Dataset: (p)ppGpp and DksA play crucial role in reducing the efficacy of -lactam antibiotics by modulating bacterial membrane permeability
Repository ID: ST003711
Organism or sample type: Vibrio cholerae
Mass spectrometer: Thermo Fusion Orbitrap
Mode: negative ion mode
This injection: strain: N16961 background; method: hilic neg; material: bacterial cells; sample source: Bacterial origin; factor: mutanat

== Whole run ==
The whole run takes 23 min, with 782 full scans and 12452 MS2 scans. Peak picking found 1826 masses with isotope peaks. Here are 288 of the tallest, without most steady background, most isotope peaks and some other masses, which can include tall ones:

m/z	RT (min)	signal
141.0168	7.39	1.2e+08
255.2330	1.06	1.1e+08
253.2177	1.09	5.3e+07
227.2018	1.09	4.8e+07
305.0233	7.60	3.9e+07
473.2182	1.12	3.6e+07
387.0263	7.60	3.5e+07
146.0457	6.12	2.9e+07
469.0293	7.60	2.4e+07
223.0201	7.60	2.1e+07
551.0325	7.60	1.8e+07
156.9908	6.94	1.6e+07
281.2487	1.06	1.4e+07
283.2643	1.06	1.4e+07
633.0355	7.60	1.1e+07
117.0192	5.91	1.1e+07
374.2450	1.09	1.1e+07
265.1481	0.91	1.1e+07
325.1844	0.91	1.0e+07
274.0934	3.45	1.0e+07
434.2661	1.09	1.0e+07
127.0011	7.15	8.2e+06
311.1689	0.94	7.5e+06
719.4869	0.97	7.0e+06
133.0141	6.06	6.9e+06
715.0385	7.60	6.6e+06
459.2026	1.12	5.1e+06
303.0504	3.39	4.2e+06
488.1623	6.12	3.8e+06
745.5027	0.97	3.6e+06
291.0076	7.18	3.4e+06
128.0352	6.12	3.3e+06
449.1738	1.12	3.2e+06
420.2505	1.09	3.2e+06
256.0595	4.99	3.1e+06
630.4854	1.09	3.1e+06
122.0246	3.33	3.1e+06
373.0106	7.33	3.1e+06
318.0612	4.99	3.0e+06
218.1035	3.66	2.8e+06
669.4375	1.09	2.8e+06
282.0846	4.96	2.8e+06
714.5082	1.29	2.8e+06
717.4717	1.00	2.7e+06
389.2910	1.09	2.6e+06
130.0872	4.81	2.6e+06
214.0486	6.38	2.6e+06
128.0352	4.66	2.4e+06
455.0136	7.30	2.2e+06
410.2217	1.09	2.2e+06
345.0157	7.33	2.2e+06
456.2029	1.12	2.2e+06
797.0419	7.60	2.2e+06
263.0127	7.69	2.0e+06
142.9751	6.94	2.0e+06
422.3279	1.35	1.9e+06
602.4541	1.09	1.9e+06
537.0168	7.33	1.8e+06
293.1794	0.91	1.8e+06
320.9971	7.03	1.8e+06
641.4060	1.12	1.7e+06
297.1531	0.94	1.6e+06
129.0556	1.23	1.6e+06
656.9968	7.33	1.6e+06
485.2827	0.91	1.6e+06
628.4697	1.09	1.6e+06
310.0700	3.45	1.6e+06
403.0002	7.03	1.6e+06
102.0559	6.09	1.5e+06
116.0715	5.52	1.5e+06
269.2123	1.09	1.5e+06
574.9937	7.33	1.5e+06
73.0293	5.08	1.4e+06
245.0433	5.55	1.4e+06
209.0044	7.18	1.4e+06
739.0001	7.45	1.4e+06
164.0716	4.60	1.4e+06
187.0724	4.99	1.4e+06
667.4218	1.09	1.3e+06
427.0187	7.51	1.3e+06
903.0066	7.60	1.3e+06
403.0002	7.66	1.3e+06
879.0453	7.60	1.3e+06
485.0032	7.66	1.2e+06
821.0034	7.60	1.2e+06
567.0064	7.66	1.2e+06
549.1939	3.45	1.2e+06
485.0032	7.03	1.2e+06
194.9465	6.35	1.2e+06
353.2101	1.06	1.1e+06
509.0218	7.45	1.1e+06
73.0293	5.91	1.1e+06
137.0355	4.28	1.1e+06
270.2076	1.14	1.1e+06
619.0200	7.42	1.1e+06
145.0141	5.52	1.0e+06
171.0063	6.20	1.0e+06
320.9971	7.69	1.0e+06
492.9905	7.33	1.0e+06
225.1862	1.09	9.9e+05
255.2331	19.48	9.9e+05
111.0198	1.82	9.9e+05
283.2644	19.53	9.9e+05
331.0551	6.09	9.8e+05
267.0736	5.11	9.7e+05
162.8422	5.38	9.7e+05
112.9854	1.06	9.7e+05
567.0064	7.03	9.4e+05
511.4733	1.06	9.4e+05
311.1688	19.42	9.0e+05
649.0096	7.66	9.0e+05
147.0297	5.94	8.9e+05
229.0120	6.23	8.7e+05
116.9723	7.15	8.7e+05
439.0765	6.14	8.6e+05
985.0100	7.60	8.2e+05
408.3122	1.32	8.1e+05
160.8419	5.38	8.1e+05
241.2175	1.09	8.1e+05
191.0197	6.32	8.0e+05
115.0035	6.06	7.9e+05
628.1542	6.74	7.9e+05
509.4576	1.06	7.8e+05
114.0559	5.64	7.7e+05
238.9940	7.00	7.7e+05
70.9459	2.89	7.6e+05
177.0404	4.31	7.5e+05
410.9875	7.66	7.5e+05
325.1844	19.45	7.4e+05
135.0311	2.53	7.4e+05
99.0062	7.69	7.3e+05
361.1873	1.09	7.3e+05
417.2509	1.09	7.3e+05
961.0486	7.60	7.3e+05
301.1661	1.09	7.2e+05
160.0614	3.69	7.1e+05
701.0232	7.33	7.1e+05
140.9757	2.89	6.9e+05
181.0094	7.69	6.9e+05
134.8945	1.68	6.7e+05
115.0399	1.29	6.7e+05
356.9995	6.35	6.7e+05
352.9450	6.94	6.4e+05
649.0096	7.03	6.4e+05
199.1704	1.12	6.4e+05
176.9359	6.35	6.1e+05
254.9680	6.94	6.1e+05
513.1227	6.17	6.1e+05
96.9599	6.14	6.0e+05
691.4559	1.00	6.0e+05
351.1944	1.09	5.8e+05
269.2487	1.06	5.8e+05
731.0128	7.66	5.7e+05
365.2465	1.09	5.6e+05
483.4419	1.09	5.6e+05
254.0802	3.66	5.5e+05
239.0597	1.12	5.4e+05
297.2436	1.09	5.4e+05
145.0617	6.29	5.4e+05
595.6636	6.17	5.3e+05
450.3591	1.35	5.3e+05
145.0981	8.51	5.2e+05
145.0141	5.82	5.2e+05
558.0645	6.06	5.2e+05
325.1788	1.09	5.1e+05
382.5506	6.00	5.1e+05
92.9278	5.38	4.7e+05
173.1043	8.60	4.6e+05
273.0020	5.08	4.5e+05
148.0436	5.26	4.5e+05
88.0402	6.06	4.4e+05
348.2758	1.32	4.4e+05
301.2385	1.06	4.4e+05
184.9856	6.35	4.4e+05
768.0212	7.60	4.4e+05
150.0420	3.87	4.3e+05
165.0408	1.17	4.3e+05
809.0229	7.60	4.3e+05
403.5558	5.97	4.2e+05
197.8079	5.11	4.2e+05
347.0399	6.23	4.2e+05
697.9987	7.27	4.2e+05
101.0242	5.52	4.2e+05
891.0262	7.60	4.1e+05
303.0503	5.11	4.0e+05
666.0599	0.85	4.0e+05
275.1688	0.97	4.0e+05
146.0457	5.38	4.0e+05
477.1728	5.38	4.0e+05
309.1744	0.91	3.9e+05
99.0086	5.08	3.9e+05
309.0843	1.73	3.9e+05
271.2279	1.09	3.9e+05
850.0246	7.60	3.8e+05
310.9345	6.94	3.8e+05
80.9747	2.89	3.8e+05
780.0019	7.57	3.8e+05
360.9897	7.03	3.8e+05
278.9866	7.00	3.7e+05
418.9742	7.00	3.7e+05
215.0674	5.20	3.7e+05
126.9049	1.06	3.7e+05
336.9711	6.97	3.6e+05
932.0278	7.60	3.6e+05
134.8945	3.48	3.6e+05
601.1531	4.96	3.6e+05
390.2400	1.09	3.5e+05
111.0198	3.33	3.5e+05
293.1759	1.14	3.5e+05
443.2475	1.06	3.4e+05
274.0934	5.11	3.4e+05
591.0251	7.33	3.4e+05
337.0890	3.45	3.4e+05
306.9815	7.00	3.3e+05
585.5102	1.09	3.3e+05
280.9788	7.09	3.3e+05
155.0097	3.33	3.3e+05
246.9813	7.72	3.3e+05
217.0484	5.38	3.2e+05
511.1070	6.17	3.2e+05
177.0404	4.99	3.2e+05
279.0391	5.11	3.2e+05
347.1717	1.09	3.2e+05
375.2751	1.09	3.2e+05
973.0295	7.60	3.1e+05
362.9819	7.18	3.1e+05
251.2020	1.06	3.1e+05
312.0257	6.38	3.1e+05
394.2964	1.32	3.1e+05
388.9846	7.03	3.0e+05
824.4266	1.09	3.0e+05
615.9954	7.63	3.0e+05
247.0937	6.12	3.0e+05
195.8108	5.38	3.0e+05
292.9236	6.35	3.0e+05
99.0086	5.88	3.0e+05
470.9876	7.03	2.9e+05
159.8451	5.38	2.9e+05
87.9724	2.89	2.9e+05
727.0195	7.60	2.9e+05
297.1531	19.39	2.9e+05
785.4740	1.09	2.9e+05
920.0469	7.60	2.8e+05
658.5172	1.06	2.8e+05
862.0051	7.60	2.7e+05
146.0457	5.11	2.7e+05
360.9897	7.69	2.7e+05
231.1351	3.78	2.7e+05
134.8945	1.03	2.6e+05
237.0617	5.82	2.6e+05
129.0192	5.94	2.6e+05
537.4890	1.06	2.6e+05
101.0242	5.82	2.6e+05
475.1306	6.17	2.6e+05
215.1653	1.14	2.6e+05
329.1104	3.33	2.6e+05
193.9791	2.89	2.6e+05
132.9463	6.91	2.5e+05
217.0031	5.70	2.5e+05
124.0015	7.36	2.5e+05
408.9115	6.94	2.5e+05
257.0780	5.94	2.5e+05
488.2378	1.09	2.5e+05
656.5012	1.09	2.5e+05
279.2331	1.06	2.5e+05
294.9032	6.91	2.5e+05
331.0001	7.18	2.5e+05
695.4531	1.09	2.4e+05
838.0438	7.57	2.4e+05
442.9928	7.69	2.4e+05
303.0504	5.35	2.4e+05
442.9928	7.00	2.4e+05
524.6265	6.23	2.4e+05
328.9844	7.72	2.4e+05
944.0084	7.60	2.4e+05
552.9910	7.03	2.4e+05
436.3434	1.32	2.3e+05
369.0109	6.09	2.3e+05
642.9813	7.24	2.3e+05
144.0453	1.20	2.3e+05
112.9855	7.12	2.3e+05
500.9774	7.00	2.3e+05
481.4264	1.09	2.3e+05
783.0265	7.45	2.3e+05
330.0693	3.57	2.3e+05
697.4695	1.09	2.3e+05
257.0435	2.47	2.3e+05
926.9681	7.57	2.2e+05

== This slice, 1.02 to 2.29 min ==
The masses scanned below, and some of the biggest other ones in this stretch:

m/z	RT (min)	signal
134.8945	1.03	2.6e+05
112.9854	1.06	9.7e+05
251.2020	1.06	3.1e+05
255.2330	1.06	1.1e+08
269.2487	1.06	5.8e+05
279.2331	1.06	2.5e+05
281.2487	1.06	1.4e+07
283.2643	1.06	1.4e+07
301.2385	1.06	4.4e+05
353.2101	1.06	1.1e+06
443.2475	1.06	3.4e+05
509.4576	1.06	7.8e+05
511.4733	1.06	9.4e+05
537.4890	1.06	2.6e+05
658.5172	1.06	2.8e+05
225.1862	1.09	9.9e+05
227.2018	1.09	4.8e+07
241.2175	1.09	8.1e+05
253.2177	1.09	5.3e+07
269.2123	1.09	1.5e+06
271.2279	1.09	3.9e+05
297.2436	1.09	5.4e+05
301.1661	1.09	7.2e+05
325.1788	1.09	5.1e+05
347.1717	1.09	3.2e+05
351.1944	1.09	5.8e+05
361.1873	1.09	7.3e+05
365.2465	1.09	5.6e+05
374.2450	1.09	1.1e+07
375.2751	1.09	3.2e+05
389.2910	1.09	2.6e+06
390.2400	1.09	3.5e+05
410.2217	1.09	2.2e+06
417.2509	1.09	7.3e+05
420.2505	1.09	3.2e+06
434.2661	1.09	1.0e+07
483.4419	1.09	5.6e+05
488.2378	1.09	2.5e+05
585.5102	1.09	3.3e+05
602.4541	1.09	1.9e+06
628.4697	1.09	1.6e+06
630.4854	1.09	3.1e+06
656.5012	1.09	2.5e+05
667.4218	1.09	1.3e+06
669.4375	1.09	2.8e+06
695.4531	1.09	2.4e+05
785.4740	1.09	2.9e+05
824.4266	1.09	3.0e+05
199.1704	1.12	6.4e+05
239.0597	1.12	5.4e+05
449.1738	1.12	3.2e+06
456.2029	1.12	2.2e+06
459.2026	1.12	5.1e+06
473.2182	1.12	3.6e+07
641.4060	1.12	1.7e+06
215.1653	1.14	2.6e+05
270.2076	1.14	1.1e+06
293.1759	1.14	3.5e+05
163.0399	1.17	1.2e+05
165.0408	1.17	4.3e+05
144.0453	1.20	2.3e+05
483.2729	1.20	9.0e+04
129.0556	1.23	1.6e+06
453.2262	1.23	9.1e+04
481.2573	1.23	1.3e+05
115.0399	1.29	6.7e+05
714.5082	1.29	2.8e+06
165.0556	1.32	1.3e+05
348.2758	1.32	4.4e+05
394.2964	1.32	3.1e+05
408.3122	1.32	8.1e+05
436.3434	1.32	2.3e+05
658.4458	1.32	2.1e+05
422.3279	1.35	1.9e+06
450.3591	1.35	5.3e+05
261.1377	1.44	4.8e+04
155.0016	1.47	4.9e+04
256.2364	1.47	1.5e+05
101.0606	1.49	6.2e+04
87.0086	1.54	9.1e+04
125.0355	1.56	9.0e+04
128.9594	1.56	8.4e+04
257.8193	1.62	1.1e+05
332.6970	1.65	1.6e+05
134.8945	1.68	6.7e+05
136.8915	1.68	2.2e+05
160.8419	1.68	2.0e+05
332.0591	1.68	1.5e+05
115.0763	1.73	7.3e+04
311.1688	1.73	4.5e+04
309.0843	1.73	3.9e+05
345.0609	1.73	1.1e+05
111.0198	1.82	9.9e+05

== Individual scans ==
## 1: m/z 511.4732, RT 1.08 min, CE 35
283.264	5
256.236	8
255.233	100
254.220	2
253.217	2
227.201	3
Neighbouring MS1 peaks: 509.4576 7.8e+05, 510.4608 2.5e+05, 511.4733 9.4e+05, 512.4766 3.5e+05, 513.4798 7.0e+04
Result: Ion formula C32H63O4-; adduct and structure open.
Assigned peaks: 255.233 C16H31O2- | 283.264 C18H35O2-

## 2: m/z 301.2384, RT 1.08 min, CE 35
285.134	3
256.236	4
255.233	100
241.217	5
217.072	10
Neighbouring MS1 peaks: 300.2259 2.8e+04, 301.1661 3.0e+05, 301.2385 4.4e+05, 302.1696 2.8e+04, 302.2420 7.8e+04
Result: Ion formula C17H33O4-; adduct and structure open. Class: Fatty Acyls.
Assigned peaks: 241.217 C15H29O2- | 255.233 C16H31O2-

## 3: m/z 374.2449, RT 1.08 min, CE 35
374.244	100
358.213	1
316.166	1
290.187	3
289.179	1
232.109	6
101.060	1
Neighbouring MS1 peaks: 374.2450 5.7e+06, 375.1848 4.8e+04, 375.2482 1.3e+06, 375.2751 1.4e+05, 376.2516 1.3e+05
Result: Ion formula C21H32N3O3-; adduct and structure open. Class: Benzene and substituted derivatives.
Assigned peaks: 101.060 C5H9O2- | 232.109 C12H14N3O2- | 289.179 C18H25O3- | 290.187 C16H24N3O2- | 316.166 C17H22N3O3- | 358.213 C20H28N3O3- | 374.244 C21H32N3O3- precursor

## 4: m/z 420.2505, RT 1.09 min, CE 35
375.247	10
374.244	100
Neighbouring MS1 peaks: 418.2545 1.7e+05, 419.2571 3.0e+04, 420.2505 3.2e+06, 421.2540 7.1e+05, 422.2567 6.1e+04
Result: Comes out with scan 3, and together they fit one molecule, C21H33N3O3, as [M-H]- there and [M+HCOO]- here. The ion is then C22H34N3O5-.
Assigned peaks: 374.244 C21H32N3O3-

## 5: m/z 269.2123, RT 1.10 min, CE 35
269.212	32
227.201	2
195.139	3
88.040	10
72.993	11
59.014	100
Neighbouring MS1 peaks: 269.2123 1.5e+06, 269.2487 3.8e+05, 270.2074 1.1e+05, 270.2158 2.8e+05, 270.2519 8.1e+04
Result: Ion formula C16H29O3-; adduct and structure open.
Assigned peaks: 59.014 C2H3O2- | 72.993 C2HO3- | 269.212 C16H29O3- precursor

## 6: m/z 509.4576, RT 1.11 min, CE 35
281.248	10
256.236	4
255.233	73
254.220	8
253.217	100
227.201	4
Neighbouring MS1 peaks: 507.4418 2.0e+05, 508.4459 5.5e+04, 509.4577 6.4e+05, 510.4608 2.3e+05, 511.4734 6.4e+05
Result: The ion is best explained as C32H61O4-.
Assigned peaks: 227.201 C14H27O2- | 253.217 C16H29O2- | 255.233 C16H31O2- | 281.248 C18H33O2-

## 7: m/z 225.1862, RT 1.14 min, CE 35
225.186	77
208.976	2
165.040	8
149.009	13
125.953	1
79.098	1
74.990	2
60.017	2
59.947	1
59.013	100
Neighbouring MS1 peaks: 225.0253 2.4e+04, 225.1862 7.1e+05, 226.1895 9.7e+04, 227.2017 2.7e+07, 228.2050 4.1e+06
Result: Ion formula C14H25O2-; adduct and structure open.
Assigned peaks: 59.013 C2H3O2- | 225.186 C14H25O2- precursor

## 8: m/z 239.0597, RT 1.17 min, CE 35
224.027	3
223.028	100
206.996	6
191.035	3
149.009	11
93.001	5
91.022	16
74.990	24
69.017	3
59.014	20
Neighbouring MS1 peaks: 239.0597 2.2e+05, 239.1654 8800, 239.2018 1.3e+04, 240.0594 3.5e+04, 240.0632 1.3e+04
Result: C8H15O6S- fits the precursor's mass; [M-H]- of C8H16O6S. Structure not assigned.
Assigned peaks: 59.014 C2H3O2- | 74.990 C2H3OS- | 91.022 C3H7OS- | 93.001 C2H5O2S- | 149.009 C4H5O6- | 223.028 C7H11O6S-

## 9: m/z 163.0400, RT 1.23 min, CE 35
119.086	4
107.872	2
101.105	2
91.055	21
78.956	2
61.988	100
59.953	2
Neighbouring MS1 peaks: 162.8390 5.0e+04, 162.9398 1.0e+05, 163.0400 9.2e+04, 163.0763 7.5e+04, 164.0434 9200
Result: Ion formula probably C9H7O3-. Some main peaks are unassigned, so the spectrum may be mixed. The spectrum may be mixed.

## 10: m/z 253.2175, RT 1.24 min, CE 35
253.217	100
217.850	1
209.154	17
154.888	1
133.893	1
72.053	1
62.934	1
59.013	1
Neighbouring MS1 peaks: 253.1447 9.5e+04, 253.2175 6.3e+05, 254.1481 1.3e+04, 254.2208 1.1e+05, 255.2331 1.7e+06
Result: Ion formula C16H29O2-; adduct and structure open. Class: Fatty Acyls. May be an in-source fragment.
Assigned peaks: 59.013 C2H3O2- | 209.154 C13H21O2- | 253.217 C16H29O2- precursor

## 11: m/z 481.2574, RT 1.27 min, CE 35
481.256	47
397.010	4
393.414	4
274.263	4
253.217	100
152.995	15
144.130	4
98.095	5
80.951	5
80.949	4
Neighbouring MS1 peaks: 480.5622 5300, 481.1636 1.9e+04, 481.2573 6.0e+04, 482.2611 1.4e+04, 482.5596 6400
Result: C22H42O9P-; most likely C22H43O9P as [M-H]-. No structure assigned. Class: Glycerophospholipids.
Assigned peaks: 152.995 C3H6O5P- | 253.217 C16H29O2- | 481.256 C22H42O9P- precursor

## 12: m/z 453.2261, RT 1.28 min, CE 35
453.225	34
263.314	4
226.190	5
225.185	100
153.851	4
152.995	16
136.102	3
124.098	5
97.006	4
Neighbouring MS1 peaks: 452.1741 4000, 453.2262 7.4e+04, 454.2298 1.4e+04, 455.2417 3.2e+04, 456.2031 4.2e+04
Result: C20H38O9P- fits the precursor's mass; [M-H]- of C20H39O9P. Structure not assigned.
Assigned peaks: 152.995 C3H6O5P- | 225.185 C14H25O2- | 453.225 C20H38O9P- precursor

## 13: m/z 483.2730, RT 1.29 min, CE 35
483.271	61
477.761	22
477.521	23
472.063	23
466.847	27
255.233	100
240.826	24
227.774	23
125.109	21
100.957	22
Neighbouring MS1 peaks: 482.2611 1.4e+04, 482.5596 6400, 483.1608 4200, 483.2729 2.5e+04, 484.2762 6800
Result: Ion formula probably C22H44O9P-. Some main peaks are unassigned, so the spectrum may be mixed.

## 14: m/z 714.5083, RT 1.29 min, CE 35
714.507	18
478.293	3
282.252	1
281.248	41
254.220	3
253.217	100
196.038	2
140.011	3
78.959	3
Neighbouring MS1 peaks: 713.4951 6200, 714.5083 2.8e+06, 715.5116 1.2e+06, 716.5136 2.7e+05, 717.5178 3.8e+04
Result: PE 16:1_18:1, C39H74NO8P, [M-H]-; phosphatidylethanolamine by its class-specific fragments. Chain lengths come from the fragments; sn-positions and double-bond positions are open.
Assigned peaks: 253.217 C16H29O2- | 281.248 C18H33O2- | 714.507 C39H73NO8P- precursor

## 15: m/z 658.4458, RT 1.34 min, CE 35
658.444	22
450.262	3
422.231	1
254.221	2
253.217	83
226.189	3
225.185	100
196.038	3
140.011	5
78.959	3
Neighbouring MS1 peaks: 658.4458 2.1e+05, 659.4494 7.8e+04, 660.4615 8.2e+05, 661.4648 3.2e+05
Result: Fragments are those of a phosphatidylethanolamine. Mass fits PE 14:1_16:1, C35H66NO8P, as [M-H]-.
Assigned peaks: 140.011 C2H7NO4P- | 225.185 C14H25O2- | 253.217 C16H29O2- | 658.444 C35H65NO8P- precursor

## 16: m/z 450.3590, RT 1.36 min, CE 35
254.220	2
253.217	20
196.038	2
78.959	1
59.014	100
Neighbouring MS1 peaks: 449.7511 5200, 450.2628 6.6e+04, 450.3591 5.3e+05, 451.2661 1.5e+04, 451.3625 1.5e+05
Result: Ion formula C27H48NO4-; adduct and structure open.
Assigned peaks: 59.014 C2H3O2- | 253.217 C16H29O2-

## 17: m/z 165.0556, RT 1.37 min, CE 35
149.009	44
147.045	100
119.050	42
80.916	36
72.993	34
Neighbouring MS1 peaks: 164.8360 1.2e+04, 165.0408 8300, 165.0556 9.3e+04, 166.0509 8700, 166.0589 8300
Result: Ion formula C9H9O3-; adduct and structure open. Class: Phenylpropanoic acids.
Assigned peaks: 72.993 C2HO3- | 119.050 C8H7O- | 147.045 C9H7O2-

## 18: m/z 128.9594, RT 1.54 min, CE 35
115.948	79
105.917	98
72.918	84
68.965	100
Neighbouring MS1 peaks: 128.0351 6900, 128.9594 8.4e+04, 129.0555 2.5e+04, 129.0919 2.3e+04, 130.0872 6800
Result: Reads as inorganic or metal-containing ion.

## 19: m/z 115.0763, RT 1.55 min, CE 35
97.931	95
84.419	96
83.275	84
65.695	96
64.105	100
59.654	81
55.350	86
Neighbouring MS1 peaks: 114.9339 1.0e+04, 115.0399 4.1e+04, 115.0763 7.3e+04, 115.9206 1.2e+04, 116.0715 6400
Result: Ion formula probably C6H11O2-. A better scan would help confirm this. Some main peaks are unassigned, so the spectrum may be mixed.

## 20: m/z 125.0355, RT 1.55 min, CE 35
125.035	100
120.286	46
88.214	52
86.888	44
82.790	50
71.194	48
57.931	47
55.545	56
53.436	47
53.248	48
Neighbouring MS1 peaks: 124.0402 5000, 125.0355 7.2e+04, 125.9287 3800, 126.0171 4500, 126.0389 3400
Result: Ion formula probably C5H5N2O2-. A better scan would help confirm this. Some main peaks are unassigned, so the spectrum may be mixed.

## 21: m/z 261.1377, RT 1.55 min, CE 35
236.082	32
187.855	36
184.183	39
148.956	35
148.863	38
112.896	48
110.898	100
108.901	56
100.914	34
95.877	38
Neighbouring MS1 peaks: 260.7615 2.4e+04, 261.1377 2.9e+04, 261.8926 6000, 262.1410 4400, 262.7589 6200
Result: Ion formula probably C12H22ClN2O2-. Another ion of the same compound would help confirm this. Some main peaks are unassigned, so the spectrum may be mixed.

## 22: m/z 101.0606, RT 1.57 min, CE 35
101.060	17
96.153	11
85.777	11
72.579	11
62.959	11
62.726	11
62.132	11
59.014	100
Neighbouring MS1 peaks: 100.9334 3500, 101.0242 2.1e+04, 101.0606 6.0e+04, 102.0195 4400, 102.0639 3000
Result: C5H9O2-; most likely C5H10O2 as [M-H]-. No structure assigned. A better scan would help confirm this.
Assigned peaks: 59.014 C2H3O2- | 101.060 C5H9O2- precursor

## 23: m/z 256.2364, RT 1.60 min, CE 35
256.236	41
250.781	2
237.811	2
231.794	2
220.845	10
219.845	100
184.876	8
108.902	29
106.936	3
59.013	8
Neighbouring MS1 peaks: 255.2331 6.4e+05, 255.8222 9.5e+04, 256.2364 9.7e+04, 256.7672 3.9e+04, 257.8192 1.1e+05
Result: Ion formula probably C16H31O2-. What was isolated is the M+1 isotope of that ion. The spectrum may be mixed.

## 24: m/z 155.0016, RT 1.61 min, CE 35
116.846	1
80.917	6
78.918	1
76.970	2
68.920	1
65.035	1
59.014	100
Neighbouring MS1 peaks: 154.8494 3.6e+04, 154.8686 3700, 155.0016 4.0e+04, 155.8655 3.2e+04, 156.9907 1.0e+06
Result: Formula candidates: C3H7O5S-, score 0.53. Top candidate: [M-H]- of C3H8O5S. The spectrum may be mixed.

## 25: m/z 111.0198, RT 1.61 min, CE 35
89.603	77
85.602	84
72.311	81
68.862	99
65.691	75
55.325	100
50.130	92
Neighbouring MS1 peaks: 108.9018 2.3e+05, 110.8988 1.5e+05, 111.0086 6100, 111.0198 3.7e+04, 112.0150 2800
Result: Ion formula C4H3N2O2-; adduct and structure open. A better scan would help confirm this. Some main peaks are unassigned, so the spectrum may be mixed. The spectrum may be mixed.

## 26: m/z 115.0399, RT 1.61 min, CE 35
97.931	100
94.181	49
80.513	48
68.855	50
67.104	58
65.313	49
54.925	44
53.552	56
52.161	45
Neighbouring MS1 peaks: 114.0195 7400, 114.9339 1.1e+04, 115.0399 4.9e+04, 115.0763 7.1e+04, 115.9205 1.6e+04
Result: Ion formula probably C5H7O3-. A better scan would help confirm this. Some main peaks are unassigned, so the spectrum may be mixed. The spectrum may be mixed.

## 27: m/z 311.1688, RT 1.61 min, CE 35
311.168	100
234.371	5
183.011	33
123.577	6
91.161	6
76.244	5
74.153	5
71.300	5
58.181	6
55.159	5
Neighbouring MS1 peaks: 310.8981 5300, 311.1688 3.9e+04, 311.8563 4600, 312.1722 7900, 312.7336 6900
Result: Ion formula probably C17H27O3S-. A better scan would help confirm this.

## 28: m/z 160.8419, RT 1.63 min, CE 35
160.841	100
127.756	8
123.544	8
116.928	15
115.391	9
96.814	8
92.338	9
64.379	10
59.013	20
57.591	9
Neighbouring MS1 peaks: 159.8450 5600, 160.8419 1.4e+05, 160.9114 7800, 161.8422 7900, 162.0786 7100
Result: Reads as inorganic or metal-containing ion. A better scan would help confirm this.

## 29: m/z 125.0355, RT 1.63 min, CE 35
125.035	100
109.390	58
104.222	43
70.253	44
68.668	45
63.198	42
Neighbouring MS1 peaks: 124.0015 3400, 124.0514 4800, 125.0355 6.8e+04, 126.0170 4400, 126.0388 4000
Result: Ion formula probably C5H5N2O2-. A better scan would help confirm this. Some main peaks are unassigned, so the spectrum may be mixed.

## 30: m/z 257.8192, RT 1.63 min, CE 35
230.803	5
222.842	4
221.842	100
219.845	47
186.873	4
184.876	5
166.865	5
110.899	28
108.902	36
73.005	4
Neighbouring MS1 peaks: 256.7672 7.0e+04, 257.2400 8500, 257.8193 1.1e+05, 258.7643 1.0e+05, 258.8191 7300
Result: Reads as inorganic or metal-containing ion.

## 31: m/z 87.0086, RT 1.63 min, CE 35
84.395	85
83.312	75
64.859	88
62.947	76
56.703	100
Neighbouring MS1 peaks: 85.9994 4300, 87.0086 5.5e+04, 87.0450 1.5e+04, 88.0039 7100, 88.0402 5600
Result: Ion formula probably C3H3O3-. May be an in-source fragment. Some main peaks are unassigned, so the spectrum may be mixed.

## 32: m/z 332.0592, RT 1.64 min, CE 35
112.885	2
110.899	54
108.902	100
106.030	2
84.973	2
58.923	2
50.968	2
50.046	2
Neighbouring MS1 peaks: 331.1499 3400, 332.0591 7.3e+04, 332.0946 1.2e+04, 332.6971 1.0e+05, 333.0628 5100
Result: Reads as inorganic or metal-containing ion. The spectrum may be mixed.

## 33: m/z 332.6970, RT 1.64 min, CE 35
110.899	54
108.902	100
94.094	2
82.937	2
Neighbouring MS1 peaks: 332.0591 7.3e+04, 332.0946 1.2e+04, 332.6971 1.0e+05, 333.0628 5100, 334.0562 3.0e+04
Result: Reads as inorganic or metal-containing ion.

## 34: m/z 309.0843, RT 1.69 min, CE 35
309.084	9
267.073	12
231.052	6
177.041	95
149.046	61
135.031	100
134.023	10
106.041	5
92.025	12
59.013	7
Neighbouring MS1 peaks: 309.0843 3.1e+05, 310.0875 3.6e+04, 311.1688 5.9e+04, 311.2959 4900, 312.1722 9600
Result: Ion formula C12H13N4O6-; adduct and structure open.
Assigned peaks: 59.013 C2H3O2- | 92.025 C4H2N3- | 106.041 C5H4N3- | 135.031 C5H3N4O- | 149.046 C6H5N4O- | 177.041 C7H5N4O2- | 231.052 C10H7N4O3- | 267.073 C10H11N4O5- | 309.084 C12H13N4O6- precursor

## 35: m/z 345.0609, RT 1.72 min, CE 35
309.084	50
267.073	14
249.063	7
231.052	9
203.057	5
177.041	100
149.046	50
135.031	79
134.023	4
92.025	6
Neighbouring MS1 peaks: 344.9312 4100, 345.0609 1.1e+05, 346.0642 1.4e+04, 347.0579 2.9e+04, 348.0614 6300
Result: C12H14ClN4O6-; most likely C12H14N4O6 as [M+Cl]-. No structure assigned.
Assigned peaks: 92.025 C4H2N3- | 135.031 C5H3N4O- | 149.046 C6H5N4O- | 177.041 C7H5N4O2- | 203.057 C9H7N4O2- | 249.063 C10H9N4O4- | 267.073 C10H11N4O5- | 309.084 C12H13N4O6-
Ranked candidates for C12H14N4O6 [M+Cl]-: CC(=O)OCC1OC(n2cnc3c(=O)[nH]cnc32)C(O)C1O, p=0.10 | not listed, p=0.90

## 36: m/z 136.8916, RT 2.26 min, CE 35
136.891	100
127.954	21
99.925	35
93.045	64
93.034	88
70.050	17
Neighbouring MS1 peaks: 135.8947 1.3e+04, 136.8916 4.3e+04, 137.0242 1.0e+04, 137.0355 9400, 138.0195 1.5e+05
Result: Reads as inorganic or metal-containing ion. A better scan would help confirm this.

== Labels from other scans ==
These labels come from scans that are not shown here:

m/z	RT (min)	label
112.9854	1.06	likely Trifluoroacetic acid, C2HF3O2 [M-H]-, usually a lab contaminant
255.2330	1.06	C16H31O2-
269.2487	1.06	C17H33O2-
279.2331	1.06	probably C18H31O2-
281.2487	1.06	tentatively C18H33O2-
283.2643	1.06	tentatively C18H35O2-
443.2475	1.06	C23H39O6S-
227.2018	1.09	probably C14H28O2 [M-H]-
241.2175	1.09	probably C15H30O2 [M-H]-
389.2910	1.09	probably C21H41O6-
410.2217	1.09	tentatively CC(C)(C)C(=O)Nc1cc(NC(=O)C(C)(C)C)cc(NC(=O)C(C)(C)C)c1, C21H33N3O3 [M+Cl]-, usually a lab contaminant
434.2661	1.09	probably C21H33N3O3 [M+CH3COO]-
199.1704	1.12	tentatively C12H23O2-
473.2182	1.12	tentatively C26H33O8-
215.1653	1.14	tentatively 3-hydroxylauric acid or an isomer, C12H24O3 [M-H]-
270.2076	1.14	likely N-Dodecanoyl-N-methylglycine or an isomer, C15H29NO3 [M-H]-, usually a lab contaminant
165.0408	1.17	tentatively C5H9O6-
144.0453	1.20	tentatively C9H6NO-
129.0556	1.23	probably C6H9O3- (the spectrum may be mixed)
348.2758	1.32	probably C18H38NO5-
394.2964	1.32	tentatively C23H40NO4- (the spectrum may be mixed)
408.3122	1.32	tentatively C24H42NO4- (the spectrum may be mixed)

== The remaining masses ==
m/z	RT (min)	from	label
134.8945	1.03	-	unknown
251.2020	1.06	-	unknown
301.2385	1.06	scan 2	C17H33O4-
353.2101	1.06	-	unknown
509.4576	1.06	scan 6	C32H61O4-
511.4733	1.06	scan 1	C32H63O4-
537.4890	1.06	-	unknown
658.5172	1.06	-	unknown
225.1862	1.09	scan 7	C14H25O2-
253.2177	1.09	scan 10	C16H29O2-
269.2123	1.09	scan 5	C16H29O3-
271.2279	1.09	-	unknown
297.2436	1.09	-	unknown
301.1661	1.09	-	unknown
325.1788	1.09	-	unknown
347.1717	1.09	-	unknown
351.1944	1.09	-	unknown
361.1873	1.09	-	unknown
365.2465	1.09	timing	probably [M+Cl]- of the molecule that gives 389.2910 (C19H38O4)
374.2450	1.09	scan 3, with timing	probably [M-H]- of the molecule that gives 410.2217 (C21H33N3O3), usually a lab contaminant
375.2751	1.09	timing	probably [M+HCOO]- of the molecule that gives 389.2910 (C19H38O4)
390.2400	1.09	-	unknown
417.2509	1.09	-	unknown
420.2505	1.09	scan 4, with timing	probably [M+HCOO]- of the molecule that gives 410.2217 (C21H33N3O3), usually a lab contaminant
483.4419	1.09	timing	probably [2M-H]- of the molecule that gives 241.2175 (C15H30O2)
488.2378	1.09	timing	probably [M+CF3COO]- of the molecule that gives 410.2217 (C21H33N3O3), usually a lab contaminant
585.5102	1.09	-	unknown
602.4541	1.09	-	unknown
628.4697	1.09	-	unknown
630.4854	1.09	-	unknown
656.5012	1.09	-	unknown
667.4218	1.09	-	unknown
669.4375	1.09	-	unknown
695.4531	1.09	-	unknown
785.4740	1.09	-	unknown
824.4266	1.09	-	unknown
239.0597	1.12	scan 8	probably C8H16O6S [M-H]-
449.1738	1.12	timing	probably [M+Cl]- of the molecule that gives 473.2182 (tentatively C24H30O6)
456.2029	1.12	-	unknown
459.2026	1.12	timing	probably [M+HCOO]- of the molecule that gives 473.2182 (tentatively C24H30O6)
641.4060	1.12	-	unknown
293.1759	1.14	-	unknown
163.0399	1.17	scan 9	tentatively C9H7O3- (the spectrum may be mixed)
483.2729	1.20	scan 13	tentatively C22H44O9P- (the spectrum may be mixed)
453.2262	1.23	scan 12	probably C20H39O9P [M-H]-
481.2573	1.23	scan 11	probably C22H43O9P [M-H]-
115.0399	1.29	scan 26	tentatively C5H7O3- (the spectrum may be mixed)
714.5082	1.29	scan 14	PE 16:1_18:1, C39H74NO8P [M-H]-
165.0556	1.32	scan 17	C9H9O3-
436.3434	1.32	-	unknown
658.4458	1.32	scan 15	PE 14:1_16:1, C35H66NO8P [M-H]-
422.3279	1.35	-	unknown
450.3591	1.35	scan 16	C27H48NO4-
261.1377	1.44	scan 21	tentatively C12H22ClN2O2- (the spectrum may be mixed)
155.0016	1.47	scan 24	unknown
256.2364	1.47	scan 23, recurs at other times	perhaps an isotope peak of C16H31O2- (perhaps background, or a peak's tail)
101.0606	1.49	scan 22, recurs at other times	probably C5H10O2 [M-H]- (perhaps background, or a peak's tail)
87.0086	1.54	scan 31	tentatively C3H3O3- (the spectrum may be mixed)
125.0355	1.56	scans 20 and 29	tentatively C5H5N2O2- (the spectrum may be mixed)
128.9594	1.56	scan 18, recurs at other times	probably an inorganic or metal-containing ion (perhaps background, or a peak's tail)
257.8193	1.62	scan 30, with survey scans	probably an isotope peak of 255.8222
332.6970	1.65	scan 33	probably an inorganic or metal-containing ion
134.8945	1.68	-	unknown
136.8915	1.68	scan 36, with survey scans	probably an isotope peak of 134.8945
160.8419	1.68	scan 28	probably an inorganic or metal-containing ion
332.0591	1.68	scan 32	probably an inorganic or metal-containing ion
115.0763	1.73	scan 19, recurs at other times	tentatively C6H11O2- (the spectrum may be mixed) (perhaps background, or a peak's tail)
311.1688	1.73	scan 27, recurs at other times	tentatively C17H27O3S- (perhaps background, or a peak's tail)
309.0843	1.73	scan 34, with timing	probably [M-H]- of the molecule that gives 345.0609 (C12H14N4O6)
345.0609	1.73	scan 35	probably C12H14N4O6 [M+Cl]-
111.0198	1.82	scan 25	probably C4H3N2O2- (the spectrum may be mixed)

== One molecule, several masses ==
- At 1.09 min, 4 masses probably come from one molecule, tentatively CC(C)(C)C(=O)Nc1cc(NC(=O)C(C)(C)C)cc(NC(=O)C(C)(C)C)c1 (C21H33N3O3), usually a lab contaminant: 410.2217 [M+Cl]-, 374.2450 [M-H]-, 420.2505 [M+HCOO]- and 488.2378 [M+CF3COO]-.
- At 1.09 min, 2 masses probably come from one molecule, C15H30O2: 241.2175 [M-H]- and 483.4419 [2M-H]-.
- At 1.09 min, 3 masses probably come from one molecule, C19H38O4: 389.2910 [M+CH3COO]-, 375.2751 [M+HCOO]- and 365.2465 [M+Cl]-.
- At 1.12 min, 3 masses probably come from one molecule, C24H30O6: 473.2182 [M+CH3COO]-, 459.2026 [M+HCOO]- and 449.1738 [M+Cl]-.
- At 1.73 min, 2 masses probably come from one molecule, C12H14N4O6: 345.0609 [M+Cl]- and 309.0843 [M-H]-.